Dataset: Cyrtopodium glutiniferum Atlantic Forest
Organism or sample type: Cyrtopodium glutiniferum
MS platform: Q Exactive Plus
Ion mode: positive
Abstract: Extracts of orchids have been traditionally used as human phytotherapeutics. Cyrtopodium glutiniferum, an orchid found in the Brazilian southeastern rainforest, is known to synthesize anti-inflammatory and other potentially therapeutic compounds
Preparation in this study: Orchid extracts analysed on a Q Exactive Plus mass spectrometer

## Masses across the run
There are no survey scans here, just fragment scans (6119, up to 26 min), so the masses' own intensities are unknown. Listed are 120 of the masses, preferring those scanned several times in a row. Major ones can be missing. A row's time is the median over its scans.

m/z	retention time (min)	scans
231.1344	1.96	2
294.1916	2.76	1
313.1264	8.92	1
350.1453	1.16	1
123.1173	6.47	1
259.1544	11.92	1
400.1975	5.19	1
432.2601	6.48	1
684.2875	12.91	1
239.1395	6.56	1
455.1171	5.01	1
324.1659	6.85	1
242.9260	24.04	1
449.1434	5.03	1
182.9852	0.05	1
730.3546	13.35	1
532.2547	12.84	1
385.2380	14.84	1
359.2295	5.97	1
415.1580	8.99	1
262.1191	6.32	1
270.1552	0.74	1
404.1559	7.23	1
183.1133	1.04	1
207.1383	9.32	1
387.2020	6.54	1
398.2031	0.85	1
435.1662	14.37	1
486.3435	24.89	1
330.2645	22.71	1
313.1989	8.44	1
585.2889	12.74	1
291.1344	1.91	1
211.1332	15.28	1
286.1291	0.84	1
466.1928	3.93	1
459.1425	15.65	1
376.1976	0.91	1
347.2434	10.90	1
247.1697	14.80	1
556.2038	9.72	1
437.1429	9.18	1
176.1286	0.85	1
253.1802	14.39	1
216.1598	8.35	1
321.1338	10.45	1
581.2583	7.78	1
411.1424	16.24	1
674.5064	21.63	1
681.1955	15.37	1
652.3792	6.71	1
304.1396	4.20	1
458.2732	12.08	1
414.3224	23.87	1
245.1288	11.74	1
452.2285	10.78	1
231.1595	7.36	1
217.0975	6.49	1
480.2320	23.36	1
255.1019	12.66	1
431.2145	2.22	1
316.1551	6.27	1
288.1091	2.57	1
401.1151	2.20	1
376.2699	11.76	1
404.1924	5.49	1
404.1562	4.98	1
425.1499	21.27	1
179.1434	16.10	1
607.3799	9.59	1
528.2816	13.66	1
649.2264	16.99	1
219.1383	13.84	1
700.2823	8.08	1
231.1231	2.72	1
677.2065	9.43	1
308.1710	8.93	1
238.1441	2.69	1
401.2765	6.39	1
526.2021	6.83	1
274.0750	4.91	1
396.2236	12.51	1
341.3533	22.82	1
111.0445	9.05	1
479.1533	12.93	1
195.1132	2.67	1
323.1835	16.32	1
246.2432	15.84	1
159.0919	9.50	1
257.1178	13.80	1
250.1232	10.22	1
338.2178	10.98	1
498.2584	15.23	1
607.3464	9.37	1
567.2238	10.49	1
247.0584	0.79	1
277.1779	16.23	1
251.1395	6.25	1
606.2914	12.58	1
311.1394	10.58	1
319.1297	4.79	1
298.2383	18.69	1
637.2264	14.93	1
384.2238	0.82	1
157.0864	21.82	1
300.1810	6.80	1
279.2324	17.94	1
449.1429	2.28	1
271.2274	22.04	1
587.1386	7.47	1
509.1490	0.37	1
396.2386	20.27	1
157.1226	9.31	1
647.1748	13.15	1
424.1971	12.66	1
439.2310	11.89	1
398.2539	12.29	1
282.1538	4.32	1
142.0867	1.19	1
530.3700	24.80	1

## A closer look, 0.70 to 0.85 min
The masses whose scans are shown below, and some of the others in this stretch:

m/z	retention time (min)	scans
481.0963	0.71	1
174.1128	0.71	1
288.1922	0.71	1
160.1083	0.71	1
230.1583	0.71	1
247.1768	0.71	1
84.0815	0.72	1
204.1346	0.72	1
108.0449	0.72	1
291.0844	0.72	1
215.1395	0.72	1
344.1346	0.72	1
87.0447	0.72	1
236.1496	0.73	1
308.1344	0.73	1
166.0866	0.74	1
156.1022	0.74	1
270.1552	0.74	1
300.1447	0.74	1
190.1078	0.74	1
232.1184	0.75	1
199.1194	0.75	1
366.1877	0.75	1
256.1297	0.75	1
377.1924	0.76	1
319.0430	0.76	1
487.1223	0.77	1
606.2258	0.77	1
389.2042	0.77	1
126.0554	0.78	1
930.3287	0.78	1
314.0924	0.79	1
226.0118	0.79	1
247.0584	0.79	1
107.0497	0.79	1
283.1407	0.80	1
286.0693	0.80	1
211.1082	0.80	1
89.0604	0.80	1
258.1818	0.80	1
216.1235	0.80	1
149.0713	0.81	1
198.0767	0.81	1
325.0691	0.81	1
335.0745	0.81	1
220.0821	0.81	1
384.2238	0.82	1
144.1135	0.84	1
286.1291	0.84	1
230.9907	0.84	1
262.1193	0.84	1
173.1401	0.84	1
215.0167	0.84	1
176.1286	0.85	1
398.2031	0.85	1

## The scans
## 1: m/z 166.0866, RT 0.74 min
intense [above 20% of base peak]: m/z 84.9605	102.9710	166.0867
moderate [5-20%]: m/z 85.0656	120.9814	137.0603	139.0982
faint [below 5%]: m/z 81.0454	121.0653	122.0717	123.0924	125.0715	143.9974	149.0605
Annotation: Ion formula C9H12NO2+; adduct and structure open. Much of the strong signal is not assigned to this ion.

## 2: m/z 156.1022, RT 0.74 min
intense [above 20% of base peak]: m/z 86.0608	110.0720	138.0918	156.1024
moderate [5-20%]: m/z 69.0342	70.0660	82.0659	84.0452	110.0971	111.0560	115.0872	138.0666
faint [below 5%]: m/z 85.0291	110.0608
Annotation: C8H14NO2+; most likely C8H13NO2 as [M+H]+. No structure assigned.
Peaks: 156.1024 C8H14NO2+ (precursor); 138.0918 C8H12NO+ (H2O lost); 110.0971 C7H12N+ (CH2O2 lost); 110.0608 C6H8NO+ (C2H6O lost); 86.0608 C4H8NO+ (C4H6O lost); 85.0291 C4H5O2+ (C4H9N lost); 84.0452 C4H6NO+ (C4H8O lost); 82.0659 C5H8N+ (C3H6O2 lost); 70.0660 C4H8N+ (C4H6O2 lost); 69.0342 C4H5O+ (C4H9NO lost)

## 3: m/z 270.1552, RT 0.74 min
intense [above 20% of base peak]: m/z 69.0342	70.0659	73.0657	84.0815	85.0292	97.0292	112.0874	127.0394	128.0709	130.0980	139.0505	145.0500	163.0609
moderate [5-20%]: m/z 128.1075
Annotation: Ion formula C10H24NO7+; adduct and structure open.
Peaks: 145.0500 C6H9O4+; 127.0394 C6H7O3+; 97.0292 C5H5O2+; 85.0292 C4H5O2+; 73.0657 C4H9O+; 69.0342 C4H5O+

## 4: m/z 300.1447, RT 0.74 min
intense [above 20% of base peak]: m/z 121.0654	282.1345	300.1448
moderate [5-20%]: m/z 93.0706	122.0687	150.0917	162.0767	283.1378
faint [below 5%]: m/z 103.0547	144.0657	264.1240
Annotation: C14H22NO6+; most likely C14H21NO6 as [M+H]+. No structure assigned.
Possible structures for C14H21NO6 [M+H]+ (probability): Oc1ccc(CCNCC2(O)OCC(O)C(O)C2O)cc1 (in silico) (0.06); OCC1OC(O)(CNCCc2ccc(O)cc2)C(O)C1O (in silico) (0.05); none of these (0.89)
Peaks: 300.1448 C14H22NO6+ (precursor); 282.1345 C14H20NO5+ (H2O lost); 162.0767 C6H12NO4+; 150.0917 C9H12NO+; 121.0654 C8H9O+; 93.0706 C7H9+

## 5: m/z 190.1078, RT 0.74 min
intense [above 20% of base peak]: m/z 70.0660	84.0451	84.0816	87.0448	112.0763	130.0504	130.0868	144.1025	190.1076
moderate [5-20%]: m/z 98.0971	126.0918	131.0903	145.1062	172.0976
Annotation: Ion formula C8H16NO4+; adduct and structure open.
Peaks: 190.1076 C8H16NO4+ (precursor); 172.0976 C8H14NO3+ (H2O lost); 144.1025 C7H14NO2+ (CH2O2 lost); 130.0868 C6H12NO2+ (C2H4O2 lost); 130.0504 C5H8NO3+ (C3H8O lost); 126.0918 C7H12NO+ (CH2O2 + H2O lost); 112.0763 C6H10NO+ (C2H6O3 lost); 98.0971 C6H12N+ (C2H4O4 lost); 87.0448 C4H7O2+; 84.0816 C5H10N+; 84.0451 C4H6NO+; 70.0660 C4H8N+

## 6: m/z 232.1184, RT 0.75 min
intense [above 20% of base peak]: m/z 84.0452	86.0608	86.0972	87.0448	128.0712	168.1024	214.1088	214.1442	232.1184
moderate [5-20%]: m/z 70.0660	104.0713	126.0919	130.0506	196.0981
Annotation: Ion formula C10H18NO5+; adduct and structure open.
Peaks: 232.1184 C10H18NO5+ (precursor); 214.1088 C10H16NO4+ (H2O lost); 196.0981 C10H14NO3+ (2 H2O lost); 168.1024 C9H14NO2+ (CH2O2 + H2O lost); 130.0506 C5H8NO3+; 128.0712 C6H10NO2+; 126.0919 C7H12NO+; 104.0713 C4H10NO2+; 87.0448 C4H7O2+; 86.0972 C5H12N+; 86.0608 C4H8NO+; 84.0452 C4H6NO+; 70.0660 C4H8N+

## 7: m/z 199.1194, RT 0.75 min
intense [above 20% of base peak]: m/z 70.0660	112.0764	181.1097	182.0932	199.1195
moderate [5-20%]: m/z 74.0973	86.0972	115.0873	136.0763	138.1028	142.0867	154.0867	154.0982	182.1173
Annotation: Ion formula C8H15N4O2+; adduct and structure open.
Peaks: 199.1195 C8H15N4O2+ (precursor); 182.0932 C8H12N3O2+ (NH3 lost); 181.1097 C8H13N4O+ (H2O lost); 154.0982 C7H12N3O+ (CH3NO lost); 142.0867 C7H12NO2+ (CH3N3 lost); 138.1028 C7H12N3+ (CH3NO2 lost); 115.0873 C5H11N2O+ (C3H4N2O lost); 112.0764 C6H10NO+ (C2H5N3O lost); 86.0972 C5H12N+; 74.0973 C4H12N+; 70.0660 C4H8N+

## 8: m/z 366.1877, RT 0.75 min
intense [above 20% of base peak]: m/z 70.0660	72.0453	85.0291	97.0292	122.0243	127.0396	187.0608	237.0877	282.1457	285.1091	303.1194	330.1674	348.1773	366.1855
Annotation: Ion formula probably C14H28N3O8+.
Peaks: 366.1855 C14H28N3O8+ (precursor); 330.1674 C14H24N3O6+ (2 H2O lost); 303.1194 C12H19N2O7+; 285.1091 C12H17N2O6+; 282.1457 C13H20N3O4+; 237.0877 C11H13N2O4+; 187.0608 C8H11O5+; 127.0396 C6H7O3+; 122.0243 C6H4NO2+; 97.0292 C5H5O2+; 85.0291 C4H5O2+; 72.0453 C3H6NO+; 70.0660 C4H8N+

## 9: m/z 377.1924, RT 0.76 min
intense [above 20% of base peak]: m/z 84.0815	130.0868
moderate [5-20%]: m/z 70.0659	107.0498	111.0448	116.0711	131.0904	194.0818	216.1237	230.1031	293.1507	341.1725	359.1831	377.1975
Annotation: C16H29N2O8+; most likely C16H28N2O8 as [M+H]+. No structure assigned.
Peaks: 377.1975 C16H29N2O8+ (precursor); 359.1831 C16H27N2O7+ (H2O lost); 341.1725 C16H25N2O6+ (2 H2O lost); 293.1507 C15H21N2O4+; 230.1031 C10H16NO5+; 216.1237 C10H18NO4+; 194.0818 C10H12NO3+; 130.0868 C6H12NO2+; 116.0711 C5H10NO2+; 111.0448 C6H7O2+; 107.0498 C7H7O+; 84.0815 C5H10N+; 70.0659 C4H8N+

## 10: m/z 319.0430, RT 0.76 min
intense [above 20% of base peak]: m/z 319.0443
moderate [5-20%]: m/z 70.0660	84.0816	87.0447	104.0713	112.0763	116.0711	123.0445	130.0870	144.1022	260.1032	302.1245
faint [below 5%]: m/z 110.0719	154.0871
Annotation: Fragments with one fitting formula: 123.0445 C7H7O2+, 116.0711 C5H10NO2+, 112.0763 C6H10NO+, 110.0719 C5H8N3+, 104.0713 C4H10NO2+, 87.0447 C4H7O2+, 84.0816 C5H10N+, 70.0660 C4H8N+.

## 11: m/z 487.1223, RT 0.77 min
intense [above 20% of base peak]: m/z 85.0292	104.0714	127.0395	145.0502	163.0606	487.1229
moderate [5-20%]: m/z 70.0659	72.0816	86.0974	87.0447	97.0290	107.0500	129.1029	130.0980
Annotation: Fragments with one fitting formula: 145.0502 C6H9O4+, 130.0980 C5H12N3O+, 129.1029 C6H13N2O+, 127.0395 C6H7O3+, 107.0500 C7H7O+, 104.0714 C4H10NO2+, 97.0290 C5H5O2+, 87.0447 C4H7O2+, 86.0974 C5H12N+, 85.0292 C4H5O2+, 72.0816 C4H10N+, 70.0659 C4H8N+.

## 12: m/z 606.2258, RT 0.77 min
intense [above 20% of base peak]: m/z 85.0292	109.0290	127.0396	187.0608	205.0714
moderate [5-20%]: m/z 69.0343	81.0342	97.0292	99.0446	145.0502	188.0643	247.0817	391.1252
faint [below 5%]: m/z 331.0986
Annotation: C22H40NO18+; most likely C22H36O18 as [M+NH4]+. No structure assigned. Class: Organooxygen compounds.
Peaks: 331.0986 C21H15O4+; 247.0817 C10H15O7+; 205.0714 C8H13O6+; 187.0608 C8H11O5+; 145.0502 C6H9O4+; 127.0396 C6H7O3+; 109.0290 C6H5O2+; 99.0446 C5H7O2+; 97.0292 C5H5O2+; 85.0292 C4H5O2+; 81.0342 C5H5O+; 69.0343 C4H5O+

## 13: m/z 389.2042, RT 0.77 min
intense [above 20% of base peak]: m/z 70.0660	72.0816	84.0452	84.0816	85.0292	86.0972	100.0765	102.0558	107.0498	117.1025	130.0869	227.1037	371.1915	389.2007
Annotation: Formula candidates: C16H29N4O7+ 0.78. The first would be C16H28N4O7 as [M+H]+. If C16H29N4O7+: assigned product ions: 227.1037 C10H15N2O4+, 130.0869 C6H12NO2+, 117.1025 C5H13N2O+, 107.0498 C7H7O+, 102.0558 C4H8NO2+, 100.0765 C5H10NO+, 86.0972 C5H12N+, 85.0292 C4H5O2+, 84.0816 C5H10N+, 84.0452 C4H6NO+, 72.0816 C4H10N+, 70.0660 C4H8N+.

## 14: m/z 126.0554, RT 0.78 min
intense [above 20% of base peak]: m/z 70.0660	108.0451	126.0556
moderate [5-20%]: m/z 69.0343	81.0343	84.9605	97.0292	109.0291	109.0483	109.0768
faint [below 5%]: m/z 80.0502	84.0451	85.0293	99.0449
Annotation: C6H8NO2+; most likely C6H7NO2 as [M+H]+. No structure assigned. Class: Phenols.
Possible structures for C6H7NO2 [M+H]+ (probability): 4-aminobenzene-1,3-diol, Nc1ccc(O)cc1O (0.07); 4-Aminocatechol, Nc1ccc(O)c(O)c1 (0.07); 3-aminobenzene-1,2-diol, Nc1cccc(O)c1O (0.07); 2-aminobenzene-1,3-diol, Nc1c(O)cccc1O (0.05); aminohydroquinone, Nc1cc(O)ccc1O (0.04); none of these (0.70)
Peaks: 126.0556 C6H8NO2+ (precursor); 109.0291 C6H5O2+ (NH3 lost); 108.0451 C6H6NO+ (H2O lost); 99.0449 C5H7O2+ (HCN lost); 97.0292 C5H5O2+ (CH3N lost); 85.0293 C4H5O2+ (C2H3N lost); 84.0451 C4H6NO+ (C2H2O lost); 81.0343 C5H5O+ (CH3NO lost); 80.0502 C5H6N+ (CH2O2 lost); 70.0660 C4H8N+ (C2O2 lost); 69.0343 C4H5O+ (C2H3NO lost)

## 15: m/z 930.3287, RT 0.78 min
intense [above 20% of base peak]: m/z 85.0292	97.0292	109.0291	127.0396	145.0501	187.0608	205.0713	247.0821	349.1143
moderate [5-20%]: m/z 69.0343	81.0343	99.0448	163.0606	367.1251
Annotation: C34H60NO28+; most likely C34H56O28 as [M+NH4]+. No structure assigned.
Peaks: 367.1251 C14H23O11+; 349.1143 C14H21O10+; 247.0821 C10H15O7+; 205.0713 C8H13O6+; 187.0608 C8H11O5+; 163.0606 C6H11O5+; 145.0501 C6H9O4+; 127.0396 C6H7O3+; 109.0291 C6H5O2+; 99.0448 C5H7O2+; 97.0292 C5H5O2+; 85.0292 C4H5O2+; 81.0343 C5H5O+; 69.0343 C4H5O+

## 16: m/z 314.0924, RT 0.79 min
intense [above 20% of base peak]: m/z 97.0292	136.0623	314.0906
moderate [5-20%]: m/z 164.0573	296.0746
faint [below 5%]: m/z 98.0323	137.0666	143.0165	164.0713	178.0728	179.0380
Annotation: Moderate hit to 5'-Deoxy-5'-(methylsulfinyl)adenosine, CS(=O)CC1OC(n2cnc3c(N)ncnc32)C(O)C1O; C11H15N5O4S as [M+H]+. The formula is firmer than the structure. Belongs to Nucleosides, nucleotides, and analogues > 5'-deoxyribonucleosides.
Peaks: 314.0906 C11H16N5O4S+ (precursor); 178.0728 C7H8N5O+; 164.0573 C6H6N5O+; 143.0165 C6H7O2S+; 136.0623 C5H6N5+; 97.0292 C5H5O2+

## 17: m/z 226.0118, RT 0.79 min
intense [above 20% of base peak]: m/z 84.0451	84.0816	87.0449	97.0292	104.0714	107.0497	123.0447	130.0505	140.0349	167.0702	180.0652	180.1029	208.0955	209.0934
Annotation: Fragments with one fitting formula: 130.0505 C5H8NO3+, 87.0449 C4H7O2+, 84.0451 C4H6NO+.

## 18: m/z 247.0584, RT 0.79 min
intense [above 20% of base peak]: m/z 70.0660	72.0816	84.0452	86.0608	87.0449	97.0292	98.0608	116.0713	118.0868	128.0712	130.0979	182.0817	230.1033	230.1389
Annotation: Fragments with one fitting formula: 130.0979 C5H12N3O+, 128.0712 C6H10NO2+, 118.0868 C5H12NO2+, 116.0713 C5H10NO2+, 98.0608 C5H8NO+, 97.0292 C5H5O2+, 87.0449 C4H7O2+, 86.0608 C4H8NO+, 84.0452 C4H6NO+, 72.0816 C4H10N+, 70.0660 C4H8N+.

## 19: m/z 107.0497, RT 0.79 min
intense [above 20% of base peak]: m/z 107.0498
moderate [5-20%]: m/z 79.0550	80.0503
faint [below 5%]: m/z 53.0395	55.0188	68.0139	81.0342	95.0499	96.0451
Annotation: Ion formula C7H7O+; adduct and structure open.
Peaks: 107.0498 C7H7O+ (precursor); 81.0342 C5H5O+ (C2H2 lost); 79.0550 C6H7+ (CO lost); 55.0188 C3H3O+ (C4H4 lost); 53.0395 C4H5+ (C3H2O lost)

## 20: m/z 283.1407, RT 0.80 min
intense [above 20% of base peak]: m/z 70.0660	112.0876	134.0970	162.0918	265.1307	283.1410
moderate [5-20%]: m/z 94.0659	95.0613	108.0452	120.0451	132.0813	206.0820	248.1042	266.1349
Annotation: Ion formula C12H19N4O4+; adduct and structure open. Class: Carboxylic acids and derivatives.
Peaks: 283.1410 C12H19N4O4+ (precursor); 265.1307 C12H17N4O3+ (H2O lost); 248.1042 C12H14N3O3+ (H2O + NH3 lost); 206.0820 C11H12NO3+ (CH7N3O lost); 162.0918 C10H12NO+; 134.0970 C9H12N+; 132.0813 C9H10N+; 120.0451 C7H6NO+; 112.0876 C5H10N3+; 108.0452 C6H6NO+; 95.0613 C5H7N2+; 94.0659 C6H8N+; 70.0660 C4H8N+

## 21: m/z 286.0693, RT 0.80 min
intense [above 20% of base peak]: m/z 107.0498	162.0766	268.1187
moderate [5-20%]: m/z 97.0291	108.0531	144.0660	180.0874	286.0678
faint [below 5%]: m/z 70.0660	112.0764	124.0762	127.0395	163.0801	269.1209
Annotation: Ion formula probably C10H17KNO6+. This ion alone may not settle the call.
Peaks: 286.0678 C10H17KNO6+ (precursor); 180.0874 C6H14NO5+; 162.0766 C6H12NO4+; 144.0660 C6H10NO3+; 107.0498 C7H7O+; 97.0291 C5H5O2+; 70.0660 C4H8N+

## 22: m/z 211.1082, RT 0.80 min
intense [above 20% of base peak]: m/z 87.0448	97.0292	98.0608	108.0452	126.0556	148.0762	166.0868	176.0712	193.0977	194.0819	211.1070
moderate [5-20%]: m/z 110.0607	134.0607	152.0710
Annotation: Ion formula C10H15N2O3+; adduct and structure open.
Peaks: 211.1070 C10H15N2O3+ (precursor); 194.0819 C10H12NO3+ (NH3 lost); 193.0977 C10H13N2O2+ (H2O lost); 176.0712 C10H10NO2+ (H2O + NH3 lost); 166.0868 C9H12NO2+ (CH3NO lost); 152.0710 C8H10NO2+ (C2H5NO lost); 148.0762 C9H10NO+ (CH5NO2 lost); 134.0607 C8H8NO+ (C2H7NO2 lost); 126.0556 C6H8NO2+ (C4H7NO lost); 110.0607 C6H8NO+; 108.0452 C6H6NO+; 98.0608 C5H8NO+; 97.0292 C5H5O2+; 87.0448 C4H7O2+

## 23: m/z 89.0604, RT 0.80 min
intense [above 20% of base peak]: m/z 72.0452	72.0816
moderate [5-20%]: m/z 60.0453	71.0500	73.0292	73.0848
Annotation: Precursor loses H2O to 71.0500. Fragments with one fitting formula: 73.0292 C3H5O2+, 71.0500 C4H7O+.

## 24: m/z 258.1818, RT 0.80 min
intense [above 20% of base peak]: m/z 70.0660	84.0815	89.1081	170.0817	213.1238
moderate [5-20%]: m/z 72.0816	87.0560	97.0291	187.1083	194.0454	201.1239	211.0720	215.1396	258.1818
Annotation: Ion formula probably C12H24N3O3+.
Peaks: 258.1818 C12H24N3O3+ (precursor); 215.1396 C10H19N2O3+ (C2H5N lost); 213.1238 C10H17N2O3+ (C2H7N lost); 201.1239 C9H17N2O3+ (C3H7N lost); 187.1083 C8H15N2O3+ (C4H9N lost); 170.0817 C8H12NO3+ (C4H12N2 lost); 97.0291 C5H5O2+; 89.1081 C4H13N2+; 87.0560 C3H7N2O+; 84.0815 C5H10N+; 72.0816 C4H10N+; 70.0660 C4H8N+

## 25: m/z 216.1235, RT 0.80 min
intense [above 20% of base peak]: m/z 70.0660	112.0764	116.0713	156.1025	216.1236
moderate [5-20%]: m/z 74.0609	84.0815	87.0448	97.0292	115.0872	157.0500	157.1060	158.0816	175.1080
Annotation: Ion formula C10H18NO4+; adduct and structure open.
Peaks: 216.1236 C10H18NO4+ (precursor); 158.0816 C7H12NO3+ (C3H6O lost); 157.0500 C7H9O4+ (C3H9N lost); 156.1025 C8H14NO2+ (C2H4O2 lost); 116.0713 C5H10NO2+; 112.0764 C6H10NO+; 97.0292 C5H5O2+; 87.0448 C4H7O2+; 84.0815 C5H10N+; 74.0609 C3H8NO+; 70.0660 C4H8N+

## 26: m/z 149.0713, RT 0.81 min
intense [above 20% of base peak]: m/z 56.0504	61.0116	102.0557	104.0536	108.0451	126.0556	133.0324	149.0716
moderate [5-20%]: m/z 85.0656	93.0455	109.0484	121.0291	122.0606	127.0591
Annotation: Ion formula probably C8H9N2O+. Much of the strong signal is not assigned to this ion.

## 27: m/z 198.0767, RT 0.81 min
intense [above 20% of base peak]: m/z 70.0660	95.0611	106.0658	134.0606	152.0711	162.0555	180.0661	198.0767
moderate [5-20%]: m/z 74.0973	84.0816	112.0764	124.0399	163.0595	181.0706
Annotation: Ion formula C9H12NO4+; adduct and structure open.
Peaks: 198.0767 C9H12NO4+ (precursor); 180.0661 C9H10NO3+ (H2O lost); 162.0555 C9H8NO2+ (2 H2O lost); 152.0711 C8H10NO2+ (CH2O2 lost); 134.0606 C8H8NO+ (CH2O2 + H2O lost); 124.0399 C6H6NO2+ (C3H6O2 lost); 112.0764 C6H10NO+ (C3H2O3 lost); 106.0658 C7H8N+ (C2H4O4 lost); 84.0816 C5H10N+; 70.0660 C4H8N+

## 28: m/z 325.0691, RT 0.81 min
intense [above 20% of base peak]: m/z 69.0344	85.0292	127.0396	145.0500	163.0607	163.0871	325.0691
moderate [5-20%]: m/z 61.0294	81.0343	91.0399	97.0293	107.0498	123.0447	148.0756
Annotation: C13H18KO7+; most likely C13H18O7 as [M+K]+. No structure assigned. This ion alone may not settle the call.
Peaks: 325.0691 C13H18KO7+ (precursor); 163.0607 C6H11O5+; 145.0500 C6H9O4+; 127.0396 C6H7O3+; 123.0447 C7H7O2+; 107.0498 C7H7O+; 97.0293 C5H5O2+; 91.0399 C3H7O3+; 85.0292 C4H5O2+; 81.0343 C5H5O+; 69.0344 C4H5O+; 61.0294 C2H5O2+

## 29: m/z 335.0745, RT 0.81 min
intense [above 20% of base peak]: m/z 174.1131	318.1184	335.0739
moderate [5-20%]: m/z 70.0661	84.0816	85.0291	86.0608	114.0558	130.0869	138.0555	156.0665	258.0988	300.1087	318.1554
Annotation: Fragments with one fitting formula: 174.1131 C8H16NO3+, 156.0665 C7H10NO3+, 138.0555 C7H8NO2+, 130.0869 C6H12NO2+, 114.0558 C5H8NO2+, 86.0608 C4H8NO+, 85.0291 C4H5O2+, 84.0816 C5H10N+.

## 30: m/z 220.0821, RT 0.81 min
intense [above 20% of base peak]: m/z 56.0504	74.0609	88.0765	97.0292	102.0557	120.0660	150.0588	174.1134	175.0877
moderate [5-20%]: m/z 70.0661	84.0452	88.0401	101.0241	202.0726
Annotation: C8H14NO6+; most likely C8H13NO6 as [M+H]+. No structure assigned. Class: Carboxylic acids and derivatives.
Possible structures for C8H13NO6 [M+H]+ (probability): O-succinyl-homoserine, NC(CCOC(=O)CCC(=O)O)C(=O)O (0.16); 2-(3-carboxypropanoylamino)-3-hydroxybutanoic acid, CC(O)C(NC(=O)CCC(=O)O)C(=O)O (in silico) (0.05); none of these (0.79)
Peaks: 202.0726 C8H12NO5+ (H2O lost); 120.0660 C4H10NO3+; 102.0557 C4H8NO2+; 101.0241 C4H5O3+; 97.0292 C5H5O2+; 88.0765 C4H10NO+; 88.0401 C3H6NO2+; 84.0452 C4H6NO+; 74.0609 C3H8NO+; 70.0661 C4H8N+; 56.0504 C3H6N+

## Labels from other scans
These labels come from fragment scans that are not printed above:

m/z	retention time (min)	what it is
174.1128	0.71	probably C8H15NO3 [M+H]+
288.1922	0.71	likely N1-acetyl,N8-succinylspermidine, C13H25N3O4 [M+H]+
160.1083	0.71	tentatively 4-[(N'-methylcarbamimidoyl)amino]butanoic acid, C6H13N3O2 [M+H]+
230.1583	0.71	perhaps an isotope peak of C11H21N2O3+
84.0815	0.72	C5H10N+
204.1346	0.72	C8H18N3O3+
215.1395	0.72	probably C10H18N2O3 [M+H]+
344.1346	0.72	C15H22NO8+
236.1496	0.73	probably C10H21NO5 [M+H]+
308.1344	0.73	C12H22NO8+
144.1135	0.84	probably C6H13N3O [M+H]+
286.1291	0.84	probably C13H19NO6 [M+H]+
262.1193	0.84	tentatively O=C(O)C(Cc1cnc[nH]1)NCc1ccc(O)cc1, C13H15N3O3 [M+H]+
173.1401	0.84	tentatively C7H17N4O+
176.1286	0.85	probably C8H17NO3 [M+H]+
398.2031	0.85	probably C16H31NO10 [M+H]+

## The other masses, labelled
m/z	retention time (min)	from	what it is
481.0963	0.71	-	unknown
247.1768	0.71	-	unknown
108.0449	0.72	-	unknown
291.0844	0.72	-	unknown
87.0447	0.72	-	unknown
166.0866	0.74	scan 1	probably C9H12NO2+ (the spectrum may be mixed)
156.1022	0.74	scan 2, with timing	probably [M+H-H2O]+ of the molecule that gives 174.1128 (C8H15NO3)
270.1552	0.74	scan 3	C10H24NO7+
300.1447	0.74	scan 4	probably C14H21NO6 [M+H]+
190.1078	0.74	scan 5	C8H16NO4+
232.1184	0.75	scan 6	C10H18NO5+
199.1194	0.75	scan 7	C8H15N4O2+
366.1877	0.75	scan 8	tentatively C14H28N3O8+
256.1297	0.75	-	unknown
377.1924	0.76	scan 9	probably C16H28N2O8 [M+H]+
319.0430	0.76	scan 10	unknown
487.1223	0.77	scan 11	unknown
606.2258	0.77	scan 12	probably C22H36O18 [M+NH4]+
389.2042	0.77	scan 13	unknown
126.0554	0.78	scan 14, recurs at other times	probably C6H7NO2 [M+H]+ (perhaps background, or a peak's tail)
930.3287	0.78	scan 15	probably C34H56O28 [M+NH4]+
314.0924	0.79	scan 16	tentatively 5'-Deoxy-5'-(methylsulfinyl)adenosine or an isomer, C11H15N5O4S [M+H]+
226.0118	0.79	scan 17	unknown
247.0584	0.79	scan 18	unknown
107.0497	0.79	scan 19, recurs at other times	C7H7O+ (perhaps background, or a peak's tail)
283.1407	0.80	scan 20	C12H19N4O4+
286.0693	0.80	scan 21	tentatively C10H17KNO6+
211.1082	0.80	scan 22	C10H15N2O3+
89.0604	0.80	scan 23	unknown
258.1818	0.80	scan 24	tentatively C12H24N3O3+
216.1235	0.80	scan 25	C10H18NO4+
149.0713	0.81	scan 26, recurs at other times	tentatively C8H9N2O+ (the spectrum may be mixed) (perhaps background, or a peak's tail)
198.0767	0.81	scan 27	C9H12NO4+
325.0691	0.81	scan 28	probably C13H18O7 [M+K]+
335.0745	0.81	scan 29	unknown
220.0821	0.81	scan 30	probably C8H13NO6 [M+H]+
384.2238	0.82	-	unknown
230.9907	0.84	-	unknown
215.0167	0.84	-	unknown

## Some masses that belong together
- At 0.71 min, 2 masses probably come from one molecule, C8H15NO3: 174.1128 [M+H]+ and 156.1022 [M+H-H2O]+.